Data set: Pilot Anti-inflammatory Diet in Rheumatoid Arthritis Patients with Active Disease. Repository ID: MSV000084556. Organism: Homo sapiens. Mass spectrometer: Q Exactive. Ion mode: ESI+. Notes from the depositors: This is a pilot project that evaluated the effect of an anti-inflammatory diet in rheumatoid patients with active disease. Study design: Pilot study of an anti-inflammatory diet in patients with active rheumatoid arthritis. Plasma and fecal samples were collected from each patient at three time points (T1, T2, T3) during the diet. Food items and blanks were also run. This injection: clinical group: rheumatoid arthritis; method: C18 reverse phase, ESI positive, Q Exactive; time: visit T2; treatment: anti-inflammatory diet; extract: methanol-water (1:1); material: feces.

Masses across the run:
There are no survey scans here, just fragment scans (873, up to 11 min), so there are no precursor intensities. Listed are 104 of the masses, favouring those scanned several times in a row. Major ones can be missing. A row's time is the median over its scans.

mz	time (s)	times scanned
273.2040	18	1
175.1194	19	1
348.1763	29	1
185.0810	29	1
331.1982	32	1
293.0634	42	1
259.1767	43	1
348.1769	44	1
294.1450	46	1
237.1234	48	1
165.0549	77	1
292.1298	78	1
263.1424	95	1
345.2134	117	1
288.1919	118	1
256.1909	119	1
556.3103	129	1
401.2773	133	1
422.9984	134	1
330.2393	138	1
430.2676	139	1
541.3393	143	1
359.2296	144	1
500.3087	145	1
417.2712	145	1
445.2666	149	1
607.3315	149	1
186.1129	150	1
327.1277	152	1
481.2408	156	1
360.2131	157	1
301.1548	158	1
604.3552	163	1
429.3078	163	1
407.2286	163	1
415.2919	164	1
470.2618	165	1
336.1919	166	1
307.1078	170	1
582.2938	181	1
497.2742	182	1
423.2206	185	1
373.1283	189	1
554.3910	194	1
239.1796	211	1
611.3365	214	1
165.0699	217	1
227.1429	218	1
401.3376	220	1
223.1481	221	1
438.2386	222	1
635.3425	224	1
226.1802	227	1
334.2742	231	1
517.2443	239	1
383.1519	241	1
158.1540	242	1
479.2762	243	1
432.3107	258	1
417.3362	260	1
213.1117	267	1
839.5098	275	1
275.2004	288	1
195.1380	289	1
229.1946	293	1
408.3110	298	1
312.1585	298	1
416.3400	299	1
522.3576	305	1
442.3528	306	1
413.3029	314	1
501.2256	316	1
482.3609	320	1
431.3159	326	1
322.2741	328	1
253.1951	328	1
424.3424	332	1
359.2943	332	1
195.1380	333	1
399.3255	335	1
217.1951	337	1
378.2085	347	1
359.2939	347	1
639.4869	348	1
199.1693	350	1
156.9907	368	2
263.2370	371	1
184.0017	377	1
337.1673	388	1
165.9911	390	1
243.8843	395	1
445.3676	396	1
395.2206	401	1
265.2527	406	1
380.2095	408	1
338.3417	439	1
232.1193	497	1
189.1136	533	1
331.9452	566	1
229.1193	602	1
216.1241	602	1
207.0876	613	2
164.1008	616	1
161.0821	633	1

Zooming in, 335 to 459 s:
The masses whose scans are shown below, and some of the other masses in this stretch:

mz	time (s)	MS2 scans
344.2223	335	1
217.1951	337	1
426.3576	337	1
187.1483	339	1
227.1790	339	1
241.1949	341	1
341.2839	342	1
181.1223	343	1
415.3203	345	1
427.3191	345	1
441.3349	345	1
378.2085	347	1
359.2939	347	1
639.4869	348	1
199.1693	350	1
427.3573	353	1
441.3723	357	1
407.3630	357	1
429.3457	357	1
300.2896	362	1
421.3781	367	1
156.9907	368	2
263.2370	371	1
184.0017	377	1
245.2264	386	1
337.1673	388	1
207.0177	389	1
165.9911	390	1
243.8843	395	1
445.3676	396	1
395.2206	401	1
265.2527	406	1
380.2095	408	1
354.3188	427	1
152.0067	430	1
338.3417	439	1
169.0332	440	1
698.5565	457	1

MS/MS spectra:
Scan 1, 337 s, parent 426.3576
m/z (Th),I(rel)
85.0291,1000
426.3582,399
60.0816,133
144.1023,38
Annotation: Composition C25H48NO4+; not identified further.
Peak formulas, by exact mass:
- m/z 60.0816 C3H10N+
- m/z 85.0291 C4H5O2+
- m/z 426.3582 C25H48NO4+ (precursor)

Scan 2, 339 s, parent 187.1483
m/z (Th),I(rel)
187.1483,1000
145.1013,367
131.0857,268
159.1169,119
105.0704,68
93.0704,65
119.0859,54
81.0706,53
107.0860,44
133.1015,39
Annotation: Composition C14H19+; not identified further.
Peak formulas, by exact mass:
- m/z 81.0706 C6H9+
- m/z 93.0704 C7H9+
- m/z 105.0704 C8H9+
- m/z 107.0860 C8H11+
- m/z 119.0859 C9H11+
- m/z 131.0857 C10H11+
- m/z 133.1015 C10H13+
- m/z 145.1013 C11H13+
- m/z 159.1169 C12H15+
- m/z 187.1483 C14H19+ (precursor)

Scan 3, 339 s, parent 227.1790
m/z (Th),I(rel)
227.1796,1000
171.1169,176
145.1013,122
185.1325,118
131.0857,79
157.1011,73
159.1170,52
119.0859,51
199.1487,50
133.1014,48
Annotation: Composition C17H23+; not identified further.
Peak formulas, by exact mass:
- m/z 119.0859 C9H11+
- m/z 131.0857 C10H11+
- m/z 133.1014 C10H13+
- m/z 145.1013 C11H13+
- m/z 157.1011 C12H13+
- m/z 159.1170 C12H15+
- m/z 171.1169 C13H15+
- m/z 185.1325 C14H17+
- m/z 199.1487 C15H19+
- m/z 227.1796 C17H23+ (precursor)

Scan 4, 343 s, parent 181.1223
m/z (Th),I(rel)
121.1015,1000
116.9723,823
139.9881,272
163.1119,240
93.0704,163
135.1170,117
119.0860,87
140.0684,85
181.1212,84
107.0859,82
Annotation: Ion C11H17O2+, likely [M+H]+ of C11H16O2; structure open.
Peak formulas, by exact mass:
- m/z 93.0704 C7H9+
- m/z 107.0859 C8H11+
- m/z 119.0860 C9H11+
- m/z 121.1015 C9H13+
- m/z 135.1170 C10H15+
- m/z 163.1119 C11H15O+
- m/z 181.1212 C11H17O2+ (precursor)

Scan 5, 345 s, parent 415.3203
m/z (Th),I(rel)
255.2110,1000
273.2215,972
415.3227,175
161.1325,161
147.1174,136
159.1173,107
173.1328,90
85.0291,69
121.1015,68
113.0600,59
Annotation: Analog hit: Tigogenin | CC1CCC2(OC1)OC1CC3C4CCC5CC(O)CCC5(C)C4CCC3(C)C1C2C | [M+H]+ | delta -2.0157 | -H2. So [M+H]+ of C27H42O3. Probably two fewer hydrogens (one more ring or double bond); the site is not known. The link is tentative.
Peak formulas, by exact mass:
- m/z 121.1015 C9H13+
- m/z 147.1174 C11H15+
- m/z 159.1173 C12H15+
- m/z 161.1325 C12H17+
- m/z 173.1328 C13H17+
- m/z 255.2110 C19H27+
- m/z 273.2215 C19H29O+
- m/z 415.3227 C27H43O3+ (precursor)

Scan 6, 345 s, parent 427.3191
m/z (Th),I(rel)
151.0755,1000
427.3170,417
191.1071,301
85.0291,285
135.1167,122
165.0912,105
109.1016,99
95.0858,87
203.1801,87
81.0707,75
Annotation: Composition C28H43O3+; not identified further. Class: Prenol lipids.
Structure candidates for C28H42O3 [M+H]+, most likely first:
- 0.13 13'-Hydroxy-gamma-tocotrienol, CC(=CCCC(C)=CCCC(C)=CCCC1(C)CCc2cc(O)c(C)c(C)c2O1)CO
- 0.03 CC(=CCCC1(C)CCc2cc(O)c(C)c(C)c2O1)CCC=C(C)CCC(=O)C(C)C (in silico)
- 0.84 none of these
Peak formulas, by exact mass:
- m/z 81.0707 C6H9+
- m/z 85.0291 C4H5O2+
- m/z 95.0858 C7H11+
- m/z 109.1016 C8H13+
- m/z 135.1167 C10H15+
- m/z 151.0755 C9H11O2+
- m/z 165.0912 C10H13O2+
- m/z 191.1071 C12H15O2+
- m/z 203.1801 C15H23+
- m/z 427.3170 C28H43O3+ (precursor)

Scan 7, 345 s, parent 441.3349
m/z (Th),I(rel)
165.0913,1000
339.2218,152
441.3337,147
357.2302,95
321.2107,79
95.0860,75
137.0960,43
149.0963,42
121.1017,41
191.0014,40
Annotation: Composition C29H45O3+; not identified further.
Structure candidates for C29H44O3 [M+H]+, most likely first:
- 0.23 13'-hydroxy-alpha-tocotrienol, CC(=CCCC(C)=CCCC(C)=CCCC1(C)CCc2c(C)c(O)c(C)c(C)c2O1)CO
- 0.09 CC(C)=CCC(=O)C(C)CCCC(C)=CCCC1(C)CCc2c(C)c(O)c(C)c(C)c2O1 (in silico)
- 0.04 CC(C)=CCCC(C)=CCCC(C)=CCCC1(C)CCc2c(C)c(OO)c(C)c(C)c2O1
- 0.03 CC(=CCCC(C)=CCCC(C)CCc1c(C)c(O)c(C)c(C)c1O)CCC=C1COC1
- 0.61 none of these
Peak formulas, by exact mass:
- m/z 95.0860 C7H11+
- m/z 121.1017 C9H13+
- m/z 137.0960 C9H13O+
- m/z 149.0963 C10H13O+
- m/z 165.0913 C10H13O2+
- m/z 441.3337 C29H45O3+ (precursor)

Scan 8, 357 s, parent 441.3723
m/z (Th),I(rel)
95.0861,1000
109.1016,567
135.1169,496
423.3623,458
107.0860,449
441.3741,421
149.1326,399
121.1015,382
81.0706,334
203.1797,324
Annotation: Composition C30H49O2+; not identified further. Class: Prenol lipids.
Peak formulas, by exact mass:
- m/z 81.0706 C6H9+
- m/z 95.0861 C7H11+
- m/z 107.0860 C8H11+
- m/z 109.1016 C8H13+
- m/z 121.1015 C9H13+
- m/z 135.1169 C10H15+
- m/z 149.1326 C11H17+
- m/z 203.1797 C15H23+
- m/z 423.3623 C30H47O+
- m/z 441.3741 C30H49O2+ (precursor)

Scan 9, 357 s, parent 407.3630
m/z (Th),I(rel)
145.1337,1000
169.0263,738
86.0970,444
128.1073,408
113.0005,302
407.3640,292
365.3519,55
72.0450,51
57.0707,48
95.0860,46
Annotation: Ion C25H47N2O2+, likely [M+H]+ of C25H46N2O2; structure open.
Peak formulas, by exact mass:
- m/z 57.0707 C4H9+
- m/z 72.0450 C3H6NO+
- m/z 86.0970 C5H12N+
- m/z 95.0860 C7H11+
- m/z 128.1073 C7H14NO+
- m/z 145.1337 C7H17N2O+
- m/z 407.3640 C25H47N2O2+ (precursor)

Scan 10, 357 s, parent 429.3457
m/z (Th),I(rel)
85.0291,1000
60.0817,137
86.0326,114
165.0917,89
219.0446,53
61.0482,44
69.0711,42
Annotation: Elutes with scan 9, and the two masses fit one molecule, C25H46N2O2, as [M+H]+ there and [M+Na]+ here. Going by this scan only: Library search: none. Formula: undetermined. Fragments with one fitting formula: 165.0917 C10H13O2+, 85.0291 C4H5O2+. Commonly read as 85.0291 (the acylcarnitine marker), though other structures fit.

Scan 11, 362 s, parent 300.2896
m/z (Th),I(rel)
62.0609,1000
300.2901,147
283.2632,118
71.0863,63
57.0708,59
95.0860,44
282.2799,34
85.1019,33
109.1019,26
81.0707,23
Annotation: [M+H]+, C18H37NO2, CCCCCCCCCCCCCCCC(=O)NCCO, Palmitoylethanolamide [level 2] Chain isomers are possible.
Peak formulas, by exact mass:
- m/z 57.0708 C4H9+
- m/z 62.0609 C2H8NO+
- m/z 71.0863 C5H11+
- m/z 81.0707 C6H9+
- m/z 85.1019 C6H13+
- m/z 95.0860 C7H11+
- m/z 109.1019 C8H13+
- m/z 282.2799 C18H36NO+
- m/z 283.2632 C18H35O2+
- m/z 300.2901 C18H38NO2+ (precursor)

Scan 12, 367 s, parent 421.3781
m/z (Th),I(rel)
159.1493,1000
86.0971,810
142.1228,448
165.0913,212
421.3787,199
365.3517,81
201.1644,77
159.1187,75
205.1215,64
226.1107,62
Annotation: Ion C26H49N2O2+, likely [M+H]+ of C26H48N2O2; structure open.
Peak formulas, by exact mass:
- m/z 86.0971 C5H12N+
- m/z 142.1228 C8H16NO+
- m/z 159.1493 C8H19N2O+
- m/z 165.0913 C10H13O2+
- m/z 201.1644 C15H21+
- m/z 421.3787 C26H49N2O2+ (precursor)

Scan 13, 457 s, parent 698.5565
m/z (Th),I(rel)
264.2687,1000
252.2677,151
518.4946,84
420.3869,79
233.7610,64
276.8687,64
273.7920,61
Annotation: Fragments are those of a hexosylceramide. Mass fits HexCer 18:1;O2/16:1, C40H75NO8, as [M+H]+. Double-bond positions are not determined.
Peak formulas, by exact mass:
- m/z 264.2687 C18H34N+
- m/z 518.4946 C34H64NO2+

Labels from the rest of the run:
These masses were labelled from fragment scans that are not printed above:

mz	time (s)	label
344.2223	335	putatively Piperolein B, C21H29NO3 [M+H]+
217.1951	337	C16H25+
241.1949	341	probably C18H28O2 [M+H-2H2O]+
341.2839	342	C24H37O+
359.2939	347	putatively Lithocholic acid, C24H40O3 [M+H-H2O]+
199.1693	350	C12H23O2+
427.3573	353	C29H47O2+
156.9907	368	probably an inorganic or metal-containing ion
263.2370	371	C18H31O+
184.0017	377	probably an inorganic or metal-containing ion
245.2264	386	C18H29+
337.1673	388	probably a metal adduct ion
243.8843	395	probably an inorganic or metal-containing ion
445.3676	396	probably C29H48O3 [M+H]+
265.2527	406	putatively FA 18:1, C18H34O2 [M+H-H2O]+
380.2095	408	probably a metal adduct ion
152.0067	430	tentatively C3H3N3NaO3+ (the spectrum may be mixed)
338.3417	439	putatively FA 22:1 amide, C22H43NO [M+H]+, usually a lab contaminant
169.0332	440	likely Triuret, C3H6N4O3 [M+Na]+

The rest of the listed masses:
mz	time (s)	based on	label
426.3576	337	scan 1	C25H48NO4+
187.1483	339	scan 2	C14H19+
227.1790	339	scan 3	C17H23+
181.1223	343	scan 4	probably C11H16O2 [M+H]+
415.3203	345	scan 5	probably C27H42O3 [M+H]+
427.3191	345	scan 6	C28H43O3+
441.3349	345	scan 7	C29H45O3+
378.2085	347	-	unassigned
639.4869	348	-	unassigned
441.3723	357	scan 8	C30H49O2+
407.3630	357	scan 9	probably C25H46N2O2 [M+H]+
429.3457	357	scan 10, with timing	probably [M+Na]+ of the molecule that gives 407.3630 (C25H46N2O2)
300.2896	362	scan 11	putatively Palmitoylethanolamide or an isomer, C18H37NO2 [M+H]+
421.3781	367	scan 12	probably C26H48N2O2 [M+H]+
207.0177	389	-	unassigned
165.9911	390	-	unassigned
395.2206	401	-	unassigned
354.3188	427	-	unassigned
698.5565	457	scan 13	HexCer 18:1;O2/16:1, C40H75NO8 [M+H]+

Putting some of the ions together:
- At 357 s, 2 masses probably come from one molecule, C25H46N2O2: 407.3630 [M+H]+ and 429.3457 [M+Na]+.